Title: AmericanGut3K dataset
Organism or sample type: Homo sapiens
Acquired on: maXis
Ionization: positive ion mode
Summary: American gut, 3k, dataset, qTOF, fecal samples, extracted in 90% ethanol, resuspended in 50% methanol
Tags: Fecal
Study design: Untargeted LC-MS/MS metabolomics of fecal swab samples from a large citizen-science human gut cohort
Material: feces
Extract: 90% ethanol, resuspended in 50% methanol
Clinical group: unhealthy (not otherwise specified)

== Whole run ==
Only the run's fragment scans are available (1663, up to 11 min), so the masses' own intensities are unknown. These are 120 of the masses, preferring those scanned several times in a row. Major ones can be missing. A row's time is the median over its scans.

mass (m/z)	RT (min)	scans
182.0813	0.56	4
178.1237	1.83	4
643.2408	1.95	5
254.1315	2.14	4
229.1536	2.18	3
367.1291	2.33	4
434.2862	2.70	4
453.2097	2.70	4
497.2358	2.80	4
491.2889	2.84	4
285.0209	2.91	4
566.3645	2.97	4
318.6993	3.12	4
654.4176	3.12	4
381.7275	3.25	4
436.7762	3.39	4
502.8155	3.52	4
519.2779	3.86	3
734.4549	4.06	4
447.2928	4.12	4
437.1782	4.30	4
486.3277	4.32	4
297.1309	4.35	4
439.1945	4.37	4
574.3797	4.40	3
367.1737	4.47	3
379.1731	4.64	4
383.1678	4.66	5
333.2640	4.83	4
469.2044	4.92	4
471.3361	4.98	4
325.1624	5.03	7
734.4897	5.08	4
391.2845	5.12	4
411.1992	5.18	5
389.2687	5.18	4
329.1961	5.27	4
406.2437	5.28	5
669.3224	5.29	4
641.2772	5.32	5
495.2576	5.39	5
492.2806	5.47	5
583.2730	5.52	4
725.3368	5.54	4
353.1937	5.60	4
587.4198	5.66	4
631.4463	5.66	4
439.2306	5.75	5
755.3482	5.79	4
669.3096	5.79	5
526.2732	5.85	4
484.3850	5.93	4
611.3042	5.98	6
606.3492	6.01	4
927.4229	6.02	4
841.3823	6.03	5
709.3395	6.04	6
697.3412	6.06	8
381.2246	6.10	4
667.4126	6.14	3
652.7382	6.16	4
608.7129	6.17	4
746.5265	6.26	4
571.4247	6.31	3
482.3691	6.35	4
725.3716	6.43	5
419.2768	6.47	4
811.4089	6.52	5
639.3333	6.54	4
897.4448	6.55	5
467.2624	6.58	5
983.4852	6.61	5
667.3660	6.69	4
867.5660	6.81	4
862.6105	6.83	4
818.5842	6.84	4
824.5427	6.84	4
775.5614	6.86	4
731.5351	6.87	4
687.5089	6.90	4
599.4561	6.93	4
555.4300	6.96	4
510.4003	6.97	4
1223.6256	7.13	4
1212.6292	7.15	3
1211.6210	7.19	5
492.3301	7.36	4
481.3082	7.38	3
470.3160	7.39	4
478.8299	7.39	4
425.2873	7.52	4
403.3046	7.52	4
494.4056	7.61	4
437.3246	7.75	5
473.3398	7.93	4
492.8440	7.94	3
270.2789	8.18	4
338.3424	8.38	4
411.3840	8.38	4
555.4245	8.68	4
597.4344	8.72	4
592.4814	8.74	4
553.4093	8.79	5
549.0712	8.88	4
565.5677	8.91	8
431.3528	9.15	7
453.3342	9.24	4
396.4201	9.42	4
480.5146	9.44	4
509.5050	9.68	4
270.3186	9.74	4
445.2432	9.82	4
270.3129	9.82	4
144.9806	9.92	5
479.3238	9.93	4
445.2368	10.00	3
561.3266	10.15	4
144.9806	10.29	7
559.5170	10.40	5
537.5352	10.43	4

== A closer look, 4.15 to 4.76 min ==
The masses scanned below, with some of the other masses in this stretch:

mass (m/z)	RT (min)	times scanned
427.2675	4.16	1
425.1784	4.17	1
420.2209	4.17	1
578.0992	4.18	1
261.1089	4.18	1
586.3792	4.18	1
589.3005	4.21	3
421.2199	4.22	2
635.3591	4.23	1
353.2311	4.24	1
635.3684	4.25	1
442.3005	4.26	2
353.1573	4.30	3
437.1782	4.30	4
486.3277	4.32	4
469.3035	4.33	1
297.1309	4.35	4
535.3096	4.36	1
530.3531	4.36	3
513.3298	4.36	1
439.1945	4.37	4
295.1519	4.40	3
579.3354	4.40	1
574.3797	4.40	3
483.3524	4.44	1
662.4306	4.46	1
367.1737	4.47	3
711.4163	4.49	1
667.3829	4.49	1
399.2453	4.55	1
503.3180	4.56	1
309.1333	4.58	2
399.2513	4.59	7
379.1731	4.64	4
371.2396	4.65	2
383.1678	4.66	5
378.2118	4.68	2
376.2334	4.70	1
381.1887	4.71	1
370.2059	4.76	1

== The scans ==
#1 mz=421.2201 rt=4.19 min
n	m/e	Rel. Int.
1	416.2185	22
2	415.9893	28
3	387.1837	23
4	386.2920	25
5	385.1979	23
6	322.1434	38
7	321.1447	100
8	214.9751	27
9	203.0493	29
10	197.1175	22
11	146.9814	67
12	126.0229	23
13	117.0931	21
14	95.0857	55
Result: Neutral losses: 2 H2O to 385.1979. Low-mass fragments fit 95.0857 C7H11+. No formula scored well. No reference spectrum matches.

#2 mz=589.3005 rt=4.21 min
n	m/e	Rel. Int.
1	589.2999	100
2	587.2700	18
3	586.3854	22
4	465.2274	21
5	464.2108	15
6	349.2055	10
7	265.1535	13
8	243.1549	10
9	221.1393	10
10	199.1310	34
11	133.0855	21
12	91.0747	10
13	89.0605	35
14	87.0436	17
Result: Ion formula probably C33H41N4O6+. Likely class: Tetrapyrroles and derivatives. This scan alone may not settle the call.
Peak formulas, by exact mass: 87.0436 C4H7O2+; 91.0747 C4H11O2+; 265.1535 C14H21N2O3+; 349.2055 C14H29N4O6+; 464.2108 C30H28N2O3+•; 465.2274 C28H33O6+; 589.2999 precursor

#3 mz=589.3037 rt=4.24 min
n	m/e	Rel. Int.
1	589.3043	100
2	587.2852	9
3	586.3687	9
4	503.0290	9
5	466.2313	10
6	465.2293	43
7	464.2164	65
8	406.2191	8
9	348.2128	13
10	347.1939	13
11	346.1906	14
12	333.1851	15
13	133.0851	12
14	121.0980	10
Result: C33H41N4O6+; most likely C33H40N4O6 as [M+H]+. No structure assigned. This scan alone may not settle the call.
Possible structures for C33H40N4O6 [M+H]+ (probability): C=CC1=C(C)C(CC2=NC(=Cc3[nH]c(CC4NC(=O)C(C)=C4CC)c(C)c3CCC(=O)O)C(CCC(=O)O)=C2C)NC1=O, p=27%; CCC1=C(C)C(C=c2[nH]c(=Cc3[nH]c(CC4NC(=O)C(C)=C4CC)c(C)c3CCC(=O)O)c(CCC(=O)O)c2C)=NC1=O, p=4%; CCC1=C(C)C(=O)N=C1C=c1[nH]c(=Cc2[nH]c(CC3NC(=O)C(CC)=C3C)c(C)c2CCC(=O)O)c(CCC(=O)O)c1C, p=3%; none of these, p=66%
Peak formulas, by exact mass: 333.1851 C23H25O2+; 346.1906 C22H24N3O+; 348.2128 C15H30N3O6+; 464.2164 C26H30N3O5+; 465.2293 C31H31NO3+•; 589.3043 precursor

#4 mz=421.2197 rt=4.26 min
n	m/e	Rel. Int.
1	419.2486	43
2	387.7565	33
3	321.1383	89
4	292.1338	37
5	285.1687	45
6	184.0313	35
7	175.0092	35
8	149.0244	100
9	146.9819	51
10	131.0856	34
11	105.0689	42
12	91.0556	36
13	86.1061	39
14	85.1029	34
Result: Ion formula probably C21H34NaO7+.

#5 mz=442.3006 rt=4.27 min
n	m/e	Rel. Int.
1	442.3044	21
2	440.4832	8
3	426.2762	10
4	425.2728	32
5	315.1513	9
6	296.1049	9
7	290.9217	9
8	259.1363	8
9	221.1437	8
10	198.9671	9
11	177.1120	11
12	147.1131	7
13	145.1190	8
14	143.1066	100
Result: Ion formula probably C20H44NO9+.
Peak formulas, by exact mass: 143.1066 C8H15O2+; 177.1120 C8H17O4+; 425.2728 C20H41O9+ (loss of NH3); 442.3044 precursor

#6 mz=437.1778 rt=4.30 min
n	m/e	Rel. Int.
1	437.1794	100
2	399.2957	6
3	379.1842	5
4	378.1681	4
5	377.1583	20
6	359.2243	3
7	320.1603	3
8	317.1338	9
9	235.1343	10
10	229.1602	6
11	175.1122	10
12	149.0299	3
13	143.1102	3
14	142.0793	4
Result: Composition C20H30NaO9+; not identified further.

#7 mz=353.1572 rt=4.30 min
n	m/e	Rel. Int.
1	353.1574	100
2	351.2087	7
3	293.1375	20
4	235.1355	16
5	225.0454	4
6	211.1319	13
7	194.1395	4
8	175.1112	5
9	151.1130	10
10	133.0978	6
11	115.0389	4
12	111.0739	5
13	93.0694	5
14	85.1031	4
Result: Ion formula probably C16H26NaO7+.

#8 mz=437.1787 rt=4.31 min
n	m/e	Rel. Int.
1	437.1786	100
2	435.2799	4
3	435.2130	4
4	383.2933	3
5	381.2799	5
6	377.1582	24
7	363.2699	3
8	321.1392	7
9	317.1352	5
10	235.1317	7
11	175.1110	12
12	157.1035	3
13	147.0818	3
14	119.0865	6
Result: Ion formula probably C20H30NaO9+.
Peak formulas, by exact mass: 175.1110 C12H15O+; 235.1317 C14H19O3+; 317.1352 C16H22NaO5+; 437.1786 precursor

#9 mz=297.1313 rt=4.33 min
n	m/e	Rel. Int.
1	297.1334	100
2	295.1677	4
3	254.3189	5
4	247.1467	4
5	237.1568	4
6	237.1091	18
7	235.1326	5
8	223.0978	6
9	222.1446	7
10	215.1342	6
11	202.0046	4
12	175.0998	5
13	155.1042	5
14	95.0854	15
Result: Neutral losses: C2H4O2 to 237.1091. Low-mass fragments fit 95.0854 C7H11+. No formula scored well. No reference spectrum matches.

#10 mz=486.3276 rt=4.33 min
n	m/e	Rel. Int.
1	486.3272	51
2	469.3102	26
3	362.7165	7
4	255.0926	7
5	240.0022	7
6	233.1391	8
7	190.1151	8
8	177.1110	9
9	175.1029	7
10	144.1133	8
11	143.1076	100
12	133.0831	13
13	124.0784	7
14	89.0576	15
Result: Ion formula probably C22H48NO10+. This ion alone may not settle the call.

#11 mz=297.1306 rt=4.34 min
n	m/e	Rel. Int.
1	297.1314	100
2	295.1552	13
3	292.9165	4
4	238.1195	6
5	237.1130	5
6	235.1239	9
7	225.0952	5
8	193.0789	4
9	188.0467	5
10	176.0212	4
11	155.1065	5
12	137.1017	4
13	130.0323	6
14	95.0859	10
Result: Composition C13H22NaO6+; not identified further. This scan alone may not settle the call.

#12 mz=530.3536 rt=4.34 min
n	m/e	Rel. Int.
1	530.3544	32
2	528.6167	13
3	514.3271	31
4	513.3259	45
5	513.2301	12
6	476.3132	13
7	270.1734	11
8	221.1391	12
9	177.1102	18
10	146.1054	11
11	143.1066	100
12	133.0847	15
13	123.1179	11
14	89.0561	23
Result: C24H52NO11+; most likely C24H48O11 as [M+NH4]+. No structure assigned. Likely class: Fatty Acyls. This scan alone may not settle the call.
Possible structures for C24H48O11 [M+NH4]+ (probability): CCCCCC(=O)OCCOCCOCCOCCOCCOCCOCCOCCOCCO, p=39%; CCC(C)CC(=O)OCCOCCOCCOCCOCCOCCOCCOCCOCCO (in silico), p=6%; none of these, p=55%
Peak formulas, by exact mass: 133.0847 C6H13O3+; 143.1066 C8H15O2+; 221.1391 C10H21O5+; 513.3259 C24H49O11+ (loss of NH3); 530.3544 precursor

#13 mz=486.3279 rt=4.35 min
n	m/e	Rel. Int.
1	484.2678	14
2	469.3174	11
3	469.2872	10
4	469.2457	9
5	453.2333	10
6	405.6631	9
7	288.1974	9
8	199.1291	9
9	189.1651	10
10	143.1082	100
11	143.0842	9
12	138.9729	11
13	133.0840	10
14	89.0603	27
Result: Composition C22H48NO10+; not identified further. This scan alone may not settle the call. Much of the strong signal is not assigned to this ion.

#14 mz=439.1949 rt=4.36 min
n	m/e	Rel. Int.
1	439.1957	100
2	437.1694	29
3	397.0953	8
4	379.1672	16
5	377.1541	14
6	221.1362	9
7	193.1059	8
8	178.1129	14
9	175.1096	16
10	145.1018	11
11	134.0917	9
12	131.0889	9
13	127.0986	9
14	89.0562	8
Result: Ion formula probably C20H32NaO9+. This scan alone may not settle the call.

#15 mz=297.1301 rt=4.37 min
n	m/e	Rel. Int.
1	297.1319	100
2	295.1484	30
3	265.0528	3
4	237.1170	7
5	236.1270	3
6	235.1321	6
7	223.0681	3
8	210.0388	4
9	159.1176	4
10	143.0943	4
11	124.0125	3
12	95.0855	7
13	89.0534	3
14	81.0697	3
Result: Composition C13H22NaO6+; not identified further. This scan alone may not settle the call.

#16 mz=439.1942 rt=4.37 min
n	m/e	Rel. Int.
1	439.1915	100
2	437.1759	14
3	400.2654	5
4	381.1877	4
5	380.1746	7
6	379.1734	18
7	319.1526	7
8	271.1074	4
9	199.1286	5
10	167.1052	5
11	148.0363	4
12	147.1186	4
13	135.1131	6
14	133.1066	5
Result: Ion formula probably C20H32NaO9+. This scan alone may not settle the call.

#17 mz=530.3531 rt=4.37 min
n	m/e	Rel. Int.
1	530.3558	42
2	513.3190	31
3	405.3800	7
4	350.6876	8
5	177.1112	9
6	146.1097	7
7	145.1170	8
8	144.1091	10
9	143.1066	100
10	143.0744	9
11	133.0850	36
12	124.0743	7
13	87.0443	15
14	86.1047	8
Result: Ion formula probably C24H52NO11+.
Peak formulas, by exact mass: 87.0443 C4H7O2+; 133.0850 C6H13O3+; 143.1066 C8H15O2+; 177.1112 C8H17O4+; 530.3558 precursor

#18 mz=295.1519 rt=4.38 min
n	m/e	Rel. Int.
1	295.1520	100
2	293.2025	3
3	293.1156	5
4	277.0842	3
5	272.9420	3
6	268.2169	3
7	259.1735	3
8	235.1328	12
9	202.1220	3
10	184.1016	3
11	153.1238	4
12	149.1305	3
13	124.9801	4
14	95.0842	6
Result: Ion formula probably C14H24NaO5+.

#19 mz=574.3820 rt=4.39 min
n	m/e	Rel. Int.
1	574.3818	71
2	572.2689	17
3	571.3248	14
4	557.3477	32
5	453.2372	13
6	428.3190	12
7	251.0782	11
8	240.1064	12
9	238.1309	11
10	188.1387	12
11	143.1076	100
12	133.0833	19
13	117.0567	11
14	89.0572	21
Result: Composition C26H56NO12+; not identified further. This scan alone may not settle the call.

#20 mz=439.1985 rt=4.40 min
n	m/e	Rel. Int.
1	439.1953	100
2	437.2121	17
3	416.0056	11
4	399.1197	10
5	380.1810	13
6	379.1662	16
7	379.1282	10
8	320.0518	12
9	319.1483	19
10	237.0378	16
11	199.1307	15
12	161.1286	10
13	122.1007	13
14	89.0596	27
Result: Low-mass fragments fit 89.0596 C4H9O2+. Often a marker: 89.0596 (polyethylene glycol unit); isomers are possible. No formula scored well. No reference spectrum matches.

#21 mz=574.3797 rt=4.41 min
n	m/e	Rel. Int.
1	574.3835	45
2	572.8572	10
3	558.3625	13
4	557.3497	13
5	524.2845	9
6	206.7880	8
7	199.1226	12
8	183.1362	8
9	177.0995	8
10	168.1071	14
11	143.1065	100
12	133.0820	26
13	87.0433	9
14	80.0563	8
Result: Ion formula probably C26H56NO12+.
Peak formulas, by exact mass: 87.0433 C4H7O2+; 143.1065 C8H15O2+; 557.3497 C26H53O12+ (loss of NH3); 574.3835 precursor

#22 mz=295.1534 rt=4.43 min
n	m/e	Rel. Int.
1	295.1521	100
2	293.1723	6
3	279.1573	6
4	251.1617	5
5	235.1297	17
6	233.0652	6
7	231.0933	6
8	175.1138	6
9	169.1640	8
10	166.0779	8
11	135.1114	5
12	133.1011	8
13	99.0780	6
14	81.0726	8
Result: Ion formula probably C14H24NaO5+. This scan alone may not settle the call.

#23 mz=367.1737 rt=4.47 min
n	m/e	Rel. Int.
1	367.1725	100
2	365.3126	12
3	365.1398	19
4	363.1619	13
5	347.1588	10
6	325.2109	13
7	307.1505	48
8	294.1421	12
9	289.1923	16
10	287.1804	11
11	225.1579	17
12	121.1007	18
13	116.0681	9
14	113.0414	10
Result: Ion formula probably C17H28NaO7+. This scan alone may not settle the call.

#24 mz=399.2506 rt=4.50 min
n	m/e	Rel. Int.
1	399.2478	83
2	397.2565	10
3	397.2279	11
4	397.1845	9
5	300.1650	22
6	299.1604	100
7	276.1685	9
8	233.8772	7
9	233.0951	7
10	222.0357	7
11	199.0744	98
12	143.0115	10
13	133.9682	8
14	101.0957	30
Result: [M+H]+ of C18H39O7P; a weak lead is Tri(butoxyethyl)phosphate, CCCCOCCOP(=O)(OCCOCCCC)OCCOCCCC or something close to it.

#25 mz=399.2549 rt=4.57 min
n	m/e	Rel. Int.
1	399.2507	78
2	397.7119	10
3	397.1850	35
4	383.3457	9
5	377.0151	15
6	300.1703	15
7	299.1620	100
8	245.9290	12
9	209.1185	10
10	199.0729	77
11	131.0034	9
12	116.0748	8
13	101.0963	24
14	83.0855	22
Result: Low-mass fragments fit 101.0963 C6H13O+, 83.0855 C6H11+. No formula scored well. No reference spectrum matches.

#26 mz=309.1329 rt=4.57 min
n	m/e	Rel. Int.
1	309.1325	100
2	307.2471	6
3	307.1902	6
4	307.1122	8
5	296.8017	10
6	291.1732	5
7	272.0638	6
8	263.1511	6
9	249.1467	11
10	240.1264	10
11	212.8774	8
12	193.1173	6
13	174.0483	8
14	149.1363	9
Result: Ion formula probably C14H22NaO6+. This scan alone may not settle the call.

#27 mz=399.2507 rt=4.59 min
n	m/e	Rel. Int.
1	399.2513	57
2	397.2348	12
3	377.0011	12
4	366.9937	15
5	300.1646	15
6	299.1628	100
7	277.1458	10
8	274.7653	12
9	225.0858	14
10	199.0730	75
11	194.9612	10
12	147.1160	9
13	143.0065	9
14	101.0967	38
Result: [M+H]+ of C18H39O7P; a weak lead is Tri(butoxyethyl)phosphate, CCCCOCCOP(=O)(OCCOCCCC)OCCOCCCC or something close to it.
Possible structures for C18H39O7P [M+H]+ (probability): Tri(butoxyethyl)phosphate, CCCCOCCOP(=O)(OCCOCCCC)OCCOCCCC, p=56%; tris[1-(2-methylpropoxy)ethyl] phosphate, CC(C)COC(C)OP(=O)(OC(C)OCC(C)C)OC(C)OCC(C)C, p=8%; none of these, p=36%
Peak formulas, by exact mass: 101.0967 C6H13O+; 147.1160 C11H15+; 199.0730 C6H16O5P+; 299.1628 C12H28O6P+; 399.2513 precursor

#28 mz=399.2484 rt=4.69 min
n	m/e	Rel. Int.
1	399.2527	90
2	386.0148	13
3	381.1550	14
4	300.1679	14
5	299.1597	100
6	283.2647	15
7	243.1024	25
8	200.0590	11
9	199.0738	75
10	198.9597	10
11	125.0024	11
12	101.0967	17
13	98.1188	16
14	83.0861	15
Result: [M+H]+ of C18H39O7P; a weak lead is Tri(butoxyethyl)phosphate, CCCCOCCOP(=O)(OCCOCCCC)OCCOCCCC or something close to it.

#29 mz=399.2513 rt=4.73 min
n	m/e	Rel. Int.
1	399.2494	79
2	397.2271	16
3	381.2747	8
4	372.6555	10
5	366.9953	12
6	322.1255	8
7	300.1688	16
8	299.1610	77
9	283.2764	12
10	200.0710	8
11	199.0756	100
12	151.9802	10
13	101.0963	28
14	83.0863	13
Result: Ion formula probably C18H40O7P+.

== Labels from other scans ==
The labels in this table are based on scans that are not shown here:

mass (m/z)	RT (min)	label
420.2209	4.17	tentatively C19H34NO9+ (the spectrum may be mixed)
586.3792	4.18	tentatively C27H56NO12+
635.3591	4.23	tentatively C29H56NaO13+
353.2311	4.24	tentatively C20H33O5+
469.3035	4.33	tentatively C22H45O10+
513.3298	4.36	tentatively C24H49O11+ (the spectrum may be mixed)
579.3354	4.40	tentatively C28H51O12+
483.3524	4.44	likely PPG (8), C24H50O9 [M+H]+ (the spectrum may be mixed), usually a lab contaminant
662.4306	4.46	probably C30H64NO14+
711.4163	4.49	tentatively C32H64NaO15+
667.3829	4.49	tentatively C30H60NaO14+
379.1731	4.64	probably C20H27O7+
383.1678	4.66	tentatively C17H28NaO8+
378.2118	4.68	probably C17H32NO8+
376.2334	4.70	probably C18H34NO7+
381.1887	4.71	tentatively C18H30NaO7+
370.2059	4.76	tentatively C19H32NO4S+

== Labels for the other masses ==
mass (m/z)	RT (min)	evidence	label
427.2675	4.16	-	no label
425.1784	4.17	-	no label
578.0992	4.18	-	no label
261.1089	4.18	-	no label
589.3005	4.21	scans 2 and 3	probably C33H40N4O6 [M+H]+
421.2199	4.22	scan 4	tentatively C21H34NaO7+
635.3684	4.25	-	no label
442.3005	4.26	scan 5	tentatively C20H44NO9+
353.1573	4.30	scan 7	tentatively C16H26NaO7+
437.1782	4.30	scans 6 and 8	probably C20H30NaO9+
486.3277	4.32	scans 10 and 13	tentatively C22H48NO10+
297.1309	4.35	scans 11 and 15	probably C13H22NaO6+
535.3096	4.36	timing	probably [M+Na]+ of the molecule that gives 530.3531 (C24H48O11)
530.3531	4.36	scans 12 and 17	probably C24H48O11 [M+NH4]+
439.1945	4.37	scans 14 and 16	tentatively C20H32NaO9+
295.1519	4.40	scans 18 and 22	tentatively C14H24NaO5+
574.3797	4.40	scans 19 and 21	probably C26H56NO12+
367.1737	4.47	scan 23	tentatively C17H28NaO7+
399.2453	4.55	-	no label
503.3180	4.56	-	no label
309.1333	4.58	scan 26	tentatively C14H22NaO6+
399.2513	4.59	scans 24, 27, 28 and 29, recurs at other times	tentatively Tri(butoxyethyl)phosphate or an isomer, C18H39O7P [M+H]+, usually a lab contaminant (perhaps background, or a peak's tail)
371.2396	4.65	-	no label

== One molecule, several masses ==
- At 4.36 min, 2 masses probably come from one molecule, C24H48O11: 530.3531 [M+NH4]+ and 535.3096 [M+Na]+.